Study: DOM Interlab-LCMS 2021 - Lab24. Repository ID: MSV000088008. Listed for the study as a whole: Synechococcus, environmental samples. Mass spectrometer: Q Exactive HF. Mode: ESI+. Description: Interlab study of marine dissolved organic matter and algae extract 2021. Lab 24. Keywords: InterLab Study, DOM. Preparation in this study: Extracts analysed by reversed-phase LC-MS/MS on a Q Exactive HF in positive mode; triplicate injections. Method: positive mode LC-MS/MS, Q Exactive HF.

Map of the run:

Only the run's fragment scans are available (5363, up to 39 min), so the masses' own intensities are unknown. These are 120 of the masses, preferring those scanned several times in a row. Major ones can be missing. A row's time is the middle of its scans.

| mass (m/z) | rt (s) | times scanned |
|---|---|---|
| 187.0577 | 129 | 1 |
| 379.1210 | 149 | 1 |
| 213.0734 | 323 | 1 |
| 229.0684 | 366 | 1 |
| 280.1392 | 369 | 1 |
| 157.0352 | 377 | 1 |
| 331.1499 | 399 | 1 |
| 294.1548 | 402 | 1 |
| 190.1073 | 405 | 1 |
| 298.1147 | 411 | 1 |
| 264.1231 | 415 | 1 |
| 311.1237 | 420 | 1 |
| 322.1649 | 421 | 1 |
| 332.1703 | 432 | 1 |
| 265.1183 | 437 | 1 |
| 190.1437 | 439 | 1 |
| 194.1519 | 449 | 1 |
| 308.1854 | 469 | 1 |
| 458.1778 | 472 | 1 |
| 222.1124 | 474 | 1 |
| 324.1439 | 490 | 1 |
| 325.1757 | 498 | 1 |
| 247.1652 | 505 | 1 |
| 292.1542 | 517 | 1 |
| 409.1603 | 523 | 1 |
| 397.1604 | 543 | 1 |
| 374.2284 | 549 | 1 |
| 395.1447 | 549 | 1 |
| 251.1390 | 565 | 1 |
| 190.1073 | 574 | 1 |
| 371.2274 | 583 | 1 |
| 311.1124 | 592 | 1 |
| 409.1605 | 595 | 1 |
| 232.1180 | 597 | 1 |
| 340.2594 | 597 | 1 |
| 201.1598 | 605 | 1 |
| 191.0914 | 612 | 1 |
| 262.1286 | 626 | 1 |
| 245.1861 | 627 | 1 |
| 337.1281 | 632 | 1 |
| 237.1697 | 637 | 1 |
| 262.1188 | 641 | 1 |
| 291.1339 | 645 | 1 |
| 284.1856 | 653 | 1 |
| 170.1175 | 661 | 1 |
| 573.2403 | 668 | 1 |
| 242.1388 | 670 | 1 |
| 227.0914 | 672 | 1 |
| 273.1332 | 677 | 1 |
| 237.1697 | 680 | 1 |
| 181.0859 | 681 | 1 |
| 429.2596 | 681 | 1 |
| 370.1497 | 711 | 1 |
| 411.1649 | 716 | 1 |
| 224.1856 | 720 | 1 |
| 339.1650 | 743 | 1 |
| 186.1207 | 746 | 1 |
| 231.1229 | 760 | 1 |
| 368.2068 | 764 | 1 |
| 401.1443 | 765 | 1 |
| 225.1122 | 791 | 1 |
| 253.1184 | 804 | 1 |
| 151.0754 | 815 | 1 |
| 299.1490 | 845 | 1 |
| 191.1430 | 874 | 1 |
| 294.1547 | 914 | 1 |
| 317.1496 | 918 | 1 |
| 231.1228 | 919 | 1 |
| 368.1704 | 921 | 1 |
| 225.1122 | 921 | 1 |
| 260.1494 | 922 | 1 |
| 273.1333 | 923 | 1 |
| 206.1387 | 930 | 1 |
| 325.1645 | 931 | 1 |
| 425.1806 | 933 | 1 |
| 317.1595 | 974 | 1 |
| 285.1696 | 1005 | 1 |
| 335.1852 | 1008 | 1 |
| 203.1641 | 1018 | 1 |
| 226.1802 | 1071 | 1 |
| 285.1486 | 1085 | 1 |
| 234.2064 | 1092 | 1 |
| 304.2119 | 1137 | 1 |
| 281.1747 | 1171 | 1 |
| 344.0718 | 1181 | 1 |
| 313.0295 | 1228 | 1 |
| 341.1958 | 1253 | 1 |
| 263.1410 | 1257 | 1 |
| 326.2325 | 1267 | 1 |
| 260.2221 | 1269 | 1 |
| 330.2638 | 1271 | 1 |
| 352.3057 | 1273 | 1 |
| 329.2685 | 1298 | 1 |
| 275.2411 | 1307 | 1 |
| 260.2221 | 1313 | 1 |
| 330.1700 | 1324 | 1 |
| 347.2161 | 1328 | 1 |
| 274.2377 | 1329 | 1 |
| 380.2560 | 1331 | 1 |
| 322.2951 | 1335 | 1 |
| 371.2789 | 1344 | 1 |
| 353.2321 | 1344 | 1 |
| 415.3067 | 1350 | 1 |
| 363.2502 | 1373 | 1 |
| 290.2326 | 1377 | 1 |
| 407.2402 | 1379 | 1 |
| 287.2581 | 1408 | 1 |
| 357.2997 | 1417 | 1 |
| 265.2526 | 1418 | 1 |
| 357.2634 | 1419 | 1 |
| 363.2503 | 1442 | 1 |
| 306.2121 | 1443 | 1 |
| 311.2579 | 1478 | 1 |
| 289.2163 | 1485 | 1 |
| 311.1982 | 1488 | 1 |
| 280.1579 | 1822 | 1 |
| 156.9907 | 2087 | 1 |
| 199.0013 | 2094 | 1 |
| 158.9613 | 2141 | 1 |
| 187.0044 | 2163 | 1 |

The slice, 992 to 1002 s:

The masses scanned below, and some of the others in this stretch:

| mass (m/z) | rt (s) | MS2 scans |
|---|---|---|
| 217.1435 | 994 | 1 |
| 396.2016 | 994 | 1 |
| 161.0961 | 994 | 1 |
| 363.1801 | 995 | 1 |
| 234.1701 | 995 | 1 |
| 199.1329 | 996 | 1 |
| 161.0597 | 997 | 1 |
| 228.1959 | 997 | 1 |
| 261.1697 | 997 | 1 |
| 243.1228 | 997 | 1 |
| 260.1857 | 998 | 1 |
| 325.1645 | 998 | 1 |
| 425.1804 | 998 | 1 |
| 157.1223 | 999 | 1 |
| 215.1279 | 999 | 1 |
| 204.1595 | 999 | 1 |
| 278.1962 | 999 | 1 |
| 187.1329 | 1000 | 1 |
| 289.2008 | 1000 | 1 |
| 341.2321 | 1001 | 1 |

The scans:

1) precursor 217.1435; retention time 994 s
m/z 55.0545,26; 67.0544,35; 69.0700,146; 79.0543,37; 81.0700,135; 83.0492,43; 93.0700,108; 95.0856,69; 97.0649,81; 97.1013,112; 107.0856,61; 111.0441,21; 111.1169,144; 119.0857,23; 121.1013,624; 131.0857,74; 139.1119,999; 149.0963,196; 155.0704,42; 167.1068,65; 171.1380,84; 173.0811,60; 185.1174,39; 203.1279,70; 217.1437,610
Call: 10-Methoxy-10-oxodecanoic acid, C11H20O4, [M+H]+, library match (level 2). SMILES COC(=O)CCCCCCCCC(=O)O A positional isomer or stereoisomer could give the same spectrum.
Annotated peaks: m/z 55.0545 C4H7+; m/z 67.0544 C5H7+; m/z 69.0700 C5H9+; m/z 79.0543 C6H7+; m/z 81.0700 C6H9+; m/z 83.0492 C5H7O+; m/z 93.0700 C7H9+; m/z 95.0856 C7H11+; m/z 97.0649 C6H9O+; m/z 97.1013 C7H13+; m/z 107.0856 C8H11+; m/z 111.1169 C8H15+; m/z 119.0857 C9H11+; m/z 121.1013 C9H13+; m/z 131.0857 C10H11+; m/z 139.1119 C9H15O+; m/z 149.0963 C10H13O+; m/z 167.1068 C10H15O2+; m/z 171.1380 C10H19O2+; m/z 185.1174 C10H17O3+; m/z 203.1279 C10H19O4+; m/z 217.1437 C11H21O4+ (precursor)

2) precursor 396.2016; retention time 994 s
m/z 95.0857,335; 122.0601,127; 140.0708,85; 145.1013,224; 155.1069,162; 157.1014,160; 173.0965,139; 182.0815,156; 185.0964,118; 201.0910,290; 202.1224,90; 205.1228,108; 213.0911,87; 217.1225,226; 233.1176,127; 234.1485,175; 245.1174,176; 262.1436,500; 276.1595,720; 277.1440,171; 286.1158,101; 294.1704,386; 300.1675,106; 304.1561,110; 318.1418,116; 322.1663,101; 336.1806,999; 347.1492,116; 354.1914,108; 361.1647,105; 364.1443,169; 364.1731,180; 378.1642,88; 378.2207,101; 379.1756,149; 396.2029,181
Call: Ion formula C20H30NO7+; adduct and structure open. (p = 1.00).
Annotated peaks: m/z 95.0857 C7H11+; m/z 122.0601 C7H8NO+; m/z 140.0708 C7H10NO2+; m/z 145.1013 C11H13+; m/z 155.1069 C9H15O2+; m/z 157.1014 C12H13+; m/z 173.0965 C12H13O+; m/z 182.0815 C9H12NO3+; m/z 185.0964 C13H13O+; m/z 201.0910 C13H13O2+; m/z 202.1224 C13H16NO+; m/z 205.1228 C13H17O2+; m/z 213.0911 C14H13O2+; m/z 217.1225 C14H17O2+; m/z 233.1176 C14H17O3+; m/z 234.1485 C14H20NO2+; m/z 245.1174 C15H17O3+; m/z 262.1436 C15H20NO3+; m/z 276.1595 C16H22NO3+; m/z 277.1440 C16H21O4+; m/z 294.1704 C16H24NO4+; m/z 336.1806 C18H26NO5+; m/z 347.1492 C19H23O6+; m/z 354.1914 C18H28NO6+; m/z 361.1647 C20H25O6+; m/z 379.1756 C20H27O7+; m/z 396.2029 C20H30NO7+ (precursor)

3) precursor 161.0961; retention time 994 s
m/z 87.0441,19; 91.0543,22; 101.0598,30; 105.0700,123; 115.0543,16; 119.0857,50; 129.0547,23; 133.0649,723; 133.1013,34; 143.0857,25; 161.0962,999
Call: Ion formula C11H13O+; adduct and structure open. (p = 1.00).
Annotated peaks: m/z 105.0700 C8H9+; m/z 119.0857 C9H11+; m/z 133.0649 C9H9O+; m/z 133.1013 C10H13+; m/z 161.0962 C11H13O+ (precursor)

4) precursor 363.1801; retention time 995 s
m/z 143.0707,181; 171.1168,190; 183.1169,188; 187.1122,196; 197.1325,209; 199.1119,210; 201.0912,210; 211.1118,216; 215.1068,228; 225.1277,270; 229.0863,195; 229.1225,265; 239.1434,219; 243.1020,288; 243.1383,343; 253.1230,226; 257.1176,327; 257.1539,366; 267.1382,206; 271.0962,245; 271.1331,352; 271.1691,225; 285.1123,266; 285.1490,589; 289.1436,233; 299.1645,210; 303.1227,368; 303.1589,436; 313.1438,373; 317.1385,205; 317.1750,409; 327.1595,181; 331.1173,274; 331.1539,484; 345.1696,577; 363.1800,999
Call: Ion formula C20H27O6+; adduct and structure open. (p = 1.00).
Annotated peaks: m/z 143.0707 C7H11O3+; m/z 171.1168 C13H15+; m/z 183.1169 C14H15+; m/z 187.1122 C13H15O+; m/z 197.1325 C15H17+; m/z 199.1119 C14H15O+; m/z 201.0912 C13H13O2+; m/z 211.1118 C15H15O+; m/z 215.1068 C14H15O2+; m/z 225.1277 C16H17O+; m/z 229.0863 C14H13O3+; m/z 229.1225 C15H17O2+; m/z 239.1434 C17H19O+; m/z 243.1020 C15H15O3+; m/z 243.1383 C16H19O2+; m/z 253.1230 C17H17O2+; m/z 257.1176 C16H17O3+; m/z 257.1539 C17H21O2+; m/z 267.1382 C18H19O2+; m/z 271.1331 C17H19O3+; m/z 271.1691 C18H23O2+; m/z 285.1123 C17H17O4+; m/z 285.1490 C18H21O3+; m/z 289.1436 C17H21O4+; m/z 299.1645 C19H23O3+; m/z 303.1227 C17H19O5+; m/z 303.1589 C18H23O4+; m/z 313.1438 C19H21O4+; m/z 317.1385 C18H21O5+; m/z 317.1750 C19H25O4+; m/z 327.1595 C20H23O4+; m/z 331.1539 C19H23O5+; m/z 345.1696 C20H25O5+; m/z 363.1800 C20H27O6+ (precursor)

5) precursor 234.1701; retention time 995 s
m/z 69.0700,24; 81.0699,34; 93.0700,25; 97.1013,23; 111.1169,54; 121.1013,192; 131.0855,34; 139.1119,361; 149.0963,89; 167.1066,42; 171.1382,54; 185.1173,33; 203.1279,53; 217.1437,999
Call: Ion formula C11H24NO4+; adduct and structure open. (p = 1.00).
Annotated peaks: m/z 111.1169 C8H15+; m/z 121.1013 C9H13+; m/z 139.1119 C9H15O+; m/z 149.0963 C10H13O+; m/z 167.1066 C10H15O2+; m/z 171.1382 C10H19O2+; m/z 203.1279 C10H19O4+; m/z 217.1437 C11H21O4+

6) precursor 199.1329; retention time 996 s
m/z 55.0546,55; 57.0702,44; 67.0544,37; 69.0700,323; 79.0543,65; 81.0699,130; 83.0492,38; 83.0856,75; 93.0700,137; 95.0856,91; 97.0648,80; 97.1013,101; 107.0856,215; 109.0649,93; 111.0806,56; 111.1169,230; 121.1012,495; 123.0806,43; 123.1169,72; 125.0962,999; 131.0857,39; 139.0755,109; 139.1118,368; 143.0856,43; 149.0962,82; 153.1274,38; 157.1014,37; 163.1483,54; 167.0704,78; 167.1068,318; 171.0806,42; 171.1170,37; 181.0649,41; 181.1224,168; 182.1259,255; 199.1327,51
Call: Ion formula C11H19O3+; adduct and structure open. (p = 1.00).
Annotated peaks: m/z 55.0546 C4H7+; m/z 57.0702 C4H9+; m/z 69.0700 C5H9+; m/z 79.0543 C6H7+; m/z 81.0699 C6H9+; m/z 83.0856 C6H11+; m/z 93.0700 C7H9+; m/z 95.0856 C7H11+; m/z 97.0648 C6H9O+; m/z 97.1013 C7H13+; m/z 107.0856 C8H11+; m/z 109.0649 C7H9O+; m/z 111.0806 C7H11O+; m/z 111.1169 C8H15+; m/z 121.1012 C9H13+; m/z 123.0806 C8H11O+; m/z 123.1169 C9H15+; m/z 125.0962 C8H13O+; m/z 139.0755 C8H11O2+; m/z 139.1118 C9H15O+; m/z 149.0962 C10H13O+; m/z 167.1068 C10H15O2+; m/z 181.1224 C11H17O2+; m/z 199.1327 C11H19O3+ (precursor)

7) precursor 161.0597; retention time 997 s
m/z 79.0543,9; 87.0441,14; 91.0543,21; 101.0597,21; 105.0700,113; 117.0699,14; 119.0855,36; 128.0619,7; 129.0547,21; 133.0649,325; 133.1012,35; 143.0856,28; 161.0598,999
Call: Ion formula C10H9O2+; adduct and structure open. (p = 1.00).
Annotated peaks: m/z 91.0543 C7H7+; m/z 105.0700 C8H9+; m/z 117.0699 C9H9+; m/z 133.0649 C9H9O+; m/z 161.0598 C10H9O2+ (precursor)

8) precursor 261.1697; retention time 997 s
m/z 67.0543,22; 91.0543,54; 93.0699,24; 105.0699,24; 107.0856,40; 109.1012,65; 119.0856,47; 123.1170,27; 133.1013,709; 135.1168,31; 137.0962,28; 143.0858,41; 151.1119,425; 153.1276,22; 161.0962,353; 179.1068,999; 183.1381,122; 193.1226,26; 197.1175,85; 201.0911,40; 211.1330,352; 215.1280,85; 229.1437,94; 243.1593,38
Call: Ion C13H25O5+, likely [M+H]+ of C13H24O5; structure open. (p = 1.00).
Annotated peaks: m/z 91.0543 C7H7+; m/z 107.0856 C8H11+; m/z 109.1012 C8H13+; m/z 119.0856 C9H11+; m/z 133.1013 C10H13+; m/z 143.0858 C11H11+; m/z 151.1119 C10H15O+; m/z 161.0962 C11H13O+; m/z 179.1068 C11H15O2+; m/z 183.1381 C11H19O2+; m/z 197.1175 C11H17O3+; m/z 211.1330 C12H19O3+; m/z 215.1280 C11H19O4+; m/z 229.1437 C12H21O4+

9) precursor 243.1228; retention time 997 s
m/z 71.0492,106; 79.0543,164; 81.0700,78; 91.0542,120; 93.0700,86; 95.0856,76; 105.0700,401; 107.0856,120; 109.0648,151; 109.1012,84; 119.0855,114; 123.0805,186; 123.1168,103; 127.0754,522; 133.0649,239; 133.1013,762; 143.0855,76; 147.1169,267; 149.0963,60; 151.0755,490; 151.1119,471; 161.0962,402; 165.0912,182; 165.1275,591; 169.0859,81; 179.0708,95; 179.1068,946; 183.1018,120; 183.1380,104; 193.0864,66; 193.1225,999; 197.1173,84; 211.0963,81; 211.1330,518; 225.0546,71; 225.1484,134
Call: Ion C12H19O5+, likely [M+H]+ of C12H18O5; structure open. (p = 0.85).
Annotated peaks: m/z 71.0492 C4H7O+; m/z 79.0543 C6H7+; m/z 81.0700 C6H9+; m/z 91.0542 C7H7+; m/z 93.0700 C7H9+; m/z 95.0856 C7H11+; m/z 105.0700 C8H9+; m/z 107.0856 C8H11+; m/z 109.0648 C7H9O+; m/z 109.1012 C8H13+; m/z 119.0855 C9H11+; m/z 123.0805 C8H11O+; m/z 123.1168 C9H15+; m/z 127.0754 C7H11O2+; m/z 133.0649 C9H9O+; m/z 133.1013 C10H13+; m/z 143.0855 C11H11+; m/z 147.1169 C11H15+; m/z 149.0963 C10H13O+; m/z 151.0755 C9H11O2+; m/z 151.1119 C10H15O+; m/z 161.0962 C11H13O+; m/z 165.0912 C10H13O2+; m/z 165.1275 C11H17O+; m/z 169.0859 C9H13O3+; m/z 179.0708 C10H11O3+; m/z 179.1068 C11H15O2+; m/z 183.1018 C10H15O3+; m/z 193.0864 C11H13O3+; m/z 197.1173 C11H17O3+; m/z 211.0963 C11H15O4+

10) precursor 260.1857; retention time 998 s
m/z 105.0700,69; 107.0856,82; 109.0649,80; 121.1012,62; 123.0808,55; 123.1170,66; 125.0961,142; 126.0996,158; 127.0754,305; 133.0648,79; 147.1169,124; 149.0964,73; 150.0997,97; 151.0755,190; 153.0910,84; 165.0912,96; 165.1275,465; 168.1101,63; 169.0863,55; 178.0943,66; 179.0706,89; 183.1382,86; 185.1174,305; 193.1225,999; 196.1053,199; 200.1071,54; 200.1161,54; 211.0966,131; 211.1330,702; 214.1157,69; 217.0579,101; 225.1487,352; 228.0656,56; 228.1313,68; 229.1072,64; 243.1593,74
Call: Ion C13H26NO4+, likely [M+NH4]+ of C13H22O4; structure open. (p = 0.96).
Annotated peaks: m/z 105.0700 C8H9+; m/z 107.0856 C8H11+; m/z 109.0649 C7H9O+; m/z 121.1012 C9H13+; m/z 123.0808 C8H11O+; m/z 123.1170 C9H15+; m/z 125.0961 C8H13O+; m/z 127.0754 C7H11O2+; m/z 133.0648 C9H9O+; m/z 147.1169 C11H15+; m/z 149.0964 C10H13O+; m/z 165.0912 C10H13O2+; m/z 165.1275 C11H17O+; m/z 183.1382 C11H19O2+; m/z 185.1174 C10H17O3+; m/z 193.1225 C12H17O2+; m/z 211.1330 C12H19O3+; m/z 225.1487 C13H21O3+; m/z 243.1593 C13H23O4+

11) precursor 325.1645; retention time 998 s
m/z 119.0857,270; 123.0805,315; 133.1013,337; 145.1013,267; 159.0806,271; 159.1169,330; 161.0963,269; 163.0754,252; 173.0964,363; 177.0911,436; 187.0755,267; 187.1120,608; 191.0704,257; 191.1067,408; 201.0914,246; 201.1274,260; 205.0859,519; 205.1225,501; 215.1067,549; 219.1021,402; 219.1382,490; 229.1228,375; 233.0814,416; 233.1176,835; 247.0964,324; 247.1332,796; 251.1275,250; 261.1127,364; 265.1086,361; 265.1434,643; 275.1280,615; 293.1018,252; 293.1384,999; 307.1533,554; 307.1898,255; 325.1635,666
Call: Ion C17H25O6+, likely [M+H]+ of C17H24O6; structure open. (p = 0.86).
Annotated peaks: m/z 119.0857 C9H11+; m/z 123.0805 C8H11O+; m/z 133.1013 C10H13+; m/z 145.1013 C11H13+; m/z 159.0806 C11H11O+; m/z 159.1169 C12H15+; m/z 161.0963 C11H13O+; m/z 163.0754 C10H11O2+; m/z 173.0964 C12H13O+; m/z 177.0911 C11H13O2+; m/z 187.1120 C13H15O+; m/z 191.0704 C11H11O3+; m/z 191.1067 C12H15O2+; m/z 201.1274 C14H17O+; m/z 205.0859 C12H13O3+; m/z 205.1225 C13H17O2+; m/z 215.1067 C14H15O2+; m/z 219.1021 C13H15O3+; m/z 219.1382 C14H19O2+; m/z 229.1228 C15H17O2+; m/z 233.1176 C14H17O3+; m/z 247.0964 C14H15O4+; m/z 247.1332 C15H19O3+; m/z 251.1275 C14H19O4+; m/z 261.1127 C15H17O4+; m/z 265.1434 C15H21O4+; m/z 275.1280 C16H19O4+; m/z 293.1384 C16H21O5+; m/z 307.1533 C17H23O5+; m/z 325.1635 C17H25O6+ (precursor)

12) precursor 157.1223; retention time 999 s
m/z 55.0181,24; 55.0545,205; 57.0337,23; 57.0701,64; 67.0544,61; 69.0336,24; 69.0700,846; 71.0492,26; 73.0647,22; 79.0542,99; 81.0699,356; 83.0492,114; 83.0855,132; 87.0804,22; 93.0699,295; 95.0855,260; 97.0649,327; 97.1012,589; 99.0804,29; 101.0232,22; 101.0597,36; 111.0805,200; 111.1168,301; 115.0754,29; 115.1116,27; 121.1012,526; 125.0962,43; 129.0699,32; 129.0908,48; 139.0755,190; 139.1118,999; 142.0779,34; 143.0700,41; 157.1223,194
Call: Ion C9H17O2+, likely [M+H]+ of C9H16O2; structure open. (p = 0.94). Class: Lactones.
Candidates for C9H16O2 [M+H]+, with the chance of each: Hept-trans-2-en-1-yl acetate, CCCCC=CCOC(C)=O, p=3%; hex-2-en-1-yl propanoate, CCCC=CCOC(=O)CC, p=3%; Delta-nonalactone, CCCCC1CCCC(=O)O1, p=3%; Allyl hexanoate, C=CCOC(=O)CCCCC, p=3%; not listed, p=88%
Annotated peaks: m/z 55.0545 C4H7+; m/z 57.0701 C4H9+; m/z 67.0544 C5H7+; m/z 69.0700 C5H9+; m/z 79.0542 C6H7+; m/z 81.0699 C6H9+; m/z 83.0492 C5H7O+; m/z 83.0855 C6H11+; m/z 93.0699 C7H9+; m/z 95.0855 C7H11+; m/z 97.0649 C6H9O+; m/z 97.1012 C7H13+; m/z 111.0805 C7H11O+; m/z 111.1168 C8H15+; m/z 121.1012 C9H13+; m/z 125.0962 C8H13O+; m/z 129.0908 C7H13O2+; m/z 139.1118 C9H15O+; m/z 157.1223 C9H17O2+ (precursor)

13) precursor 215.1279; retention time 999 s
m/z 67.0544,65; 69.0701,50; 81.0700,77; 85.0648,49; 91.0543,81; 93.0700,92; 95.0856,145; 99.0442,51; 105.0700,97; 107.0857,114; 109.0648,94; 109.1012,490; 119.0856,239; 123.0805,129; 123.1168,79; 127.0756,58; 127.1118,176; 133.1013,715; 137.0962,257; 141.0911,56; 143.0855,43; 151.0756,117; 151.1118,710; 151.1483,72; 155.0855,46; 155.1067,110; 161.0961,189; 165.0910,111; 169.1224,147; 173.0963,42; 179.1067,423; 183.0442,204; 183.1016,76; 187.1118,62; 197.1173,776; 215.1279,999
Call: Ion C11H19O4+, likely [M+H]+ of C11H18O4; structure open. (p = 0.86).
Annotated peaks: m/z 67.0544 C5H7+; m/z 69.0701 C5H9+; m/z 81.0700 C6H9+; m/z 85.0648 C5H9O+; m/z 91.0543 C7H7+; m/z 93.0700 C7H9+; m/z 95.0856 C7H11+; m/z 99.0442 C5H7O2+; m/z 105.0700 C8H9+; m/z 107.0857 C8H11+; m/z 109.0648 C7H9O+; m/z 109.1012 C8H13+; m/z 119.0856 C9H11+; m/z 123.0805 C8H11O+; m/z 123.1168 C9H15+; m/z 127.0756 C7H11O2+; m/z 127.1118 C8H15O+; m/z 133.1013 C10H13+; m/z 137.0962 C9H13O+; m/z 141.0911 C8H13O2+; m/z 143.0855 C11H11+; m/z 151.0756 C9H11O2+; m/z 151.1118 C10H15O+; m/z 155.1067 C9H15O2+; m/z 161.0961 C11H13O+; m/z 165.0910 C10H13O2+; m/z 169.1224 C10H17O2+; m/z 179.1067 C11H15O2+; m/z 183.1016 C10H15O3+; m/z 197.1173 C11H17O3+; m/z 215.1279 C11H19O4+ (precursor)

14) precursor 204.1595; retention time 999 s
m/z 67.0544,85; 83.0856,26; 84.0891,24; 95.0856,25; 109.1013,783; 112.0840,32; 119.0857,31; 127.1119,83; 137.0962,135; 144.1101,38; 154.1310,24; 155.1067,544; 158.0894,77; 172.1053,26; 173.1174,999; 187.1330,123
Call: Ion formula C10H22NO3+; adduct and structure open. (p = 1.00).
Annotated peaks: m/z 67.0544 C5H7+; m/z 109.1013 C8H13+; m/z 127.1119 C8H15O+; m/z 137.0962 C9H13O+; m/z 155.1067 C9H15O2+; m/z 173.1174 C9H17O3+; m/z 187.1330 C10H19O3+

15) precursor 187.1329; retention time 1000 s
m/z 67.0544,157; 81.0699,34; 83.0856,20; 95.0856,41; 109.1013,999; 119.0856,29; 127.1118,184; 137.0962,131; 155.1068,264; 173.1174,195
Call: Ion formula C10H19O3+; adduct and structure open. (p = 1.00).
Annotated peaks: m/z 67.0544 C5H7+; m/z 95.0856 C7H11+; m/z 109.1013 C8H13+; m/z 127.1118 C8H15O+; m/z 137.0962 C9H13O+; m/z 155.1068 C9H15O2+; m/z 173.1174 C9H17O3+

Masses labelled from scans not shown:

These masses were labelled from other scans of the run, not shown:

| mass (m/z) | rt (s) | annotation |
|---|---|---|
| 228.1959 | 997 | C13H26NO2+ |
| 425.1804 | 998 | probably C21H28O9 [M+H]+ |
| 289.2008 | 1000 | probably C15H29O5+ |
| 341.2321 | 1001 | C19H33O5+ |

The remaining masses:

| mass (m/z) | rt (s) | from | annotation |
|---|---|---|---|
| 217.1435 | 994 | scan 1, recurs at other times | putatively 10-Methoxy-10-oxodecanoic acid, C11H20O4 [M+H]+, usually a lab contaminant (perhaps background, or a peak's tail) |
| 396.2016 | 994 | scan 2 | C20H30NO7+ |
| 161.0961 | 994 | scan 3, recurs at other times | C11H13O+ (perhaps background, or a peak's tail) |
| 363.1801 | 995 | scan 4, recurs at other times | C20H27O6+ (perhaps background, or a peak's tail) |
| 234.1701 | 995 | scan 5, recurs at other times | C11H24NO4+ (perhaps background, or a peak's tail) |
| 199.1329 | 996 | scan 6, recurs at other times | C11H19O3+ (perhaps background, or a peak's tail) |
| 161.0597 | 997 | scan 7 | C10H9O2+ |
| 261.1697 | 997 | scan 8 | probably C13H24O5 [M+H]+ |
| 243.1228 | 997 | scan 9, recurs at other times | probably C12H18O5 [M+H]+ (perhaps background, or a peak's tail) |
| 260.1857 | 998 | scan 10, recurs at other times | probably C13H22O4 [M+NH4]+ (perhaps background, or a peak's tail) |
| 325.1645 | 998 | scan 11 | probably C17H24O6 [M+H]+ |
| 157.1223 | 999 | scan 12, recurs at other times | probably C9H16O2 [M+H]+ (perhaps background, or a peak's tail) |
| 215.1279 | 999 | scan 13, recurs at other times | probably C11H18O4 [M+H]+ (perhaps background, or a peak's tail) |
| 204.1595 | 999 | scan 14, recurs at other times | C10H22NO3+ (perhaps background, or a peak's tail) |
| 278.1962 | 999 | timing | probably [M+NH4]+ of the molecule that gives 261.1697 (C13H24O5) |
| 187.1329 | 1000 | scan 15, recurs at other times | C10H19O3+ (perhaps background, or a peak's tail) |

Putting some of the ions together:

- At 997 s, 2 masses probably come from one molecule, C13H24O5: 261.1697 [M+H]+ and 278.1962 [M+NH4]+.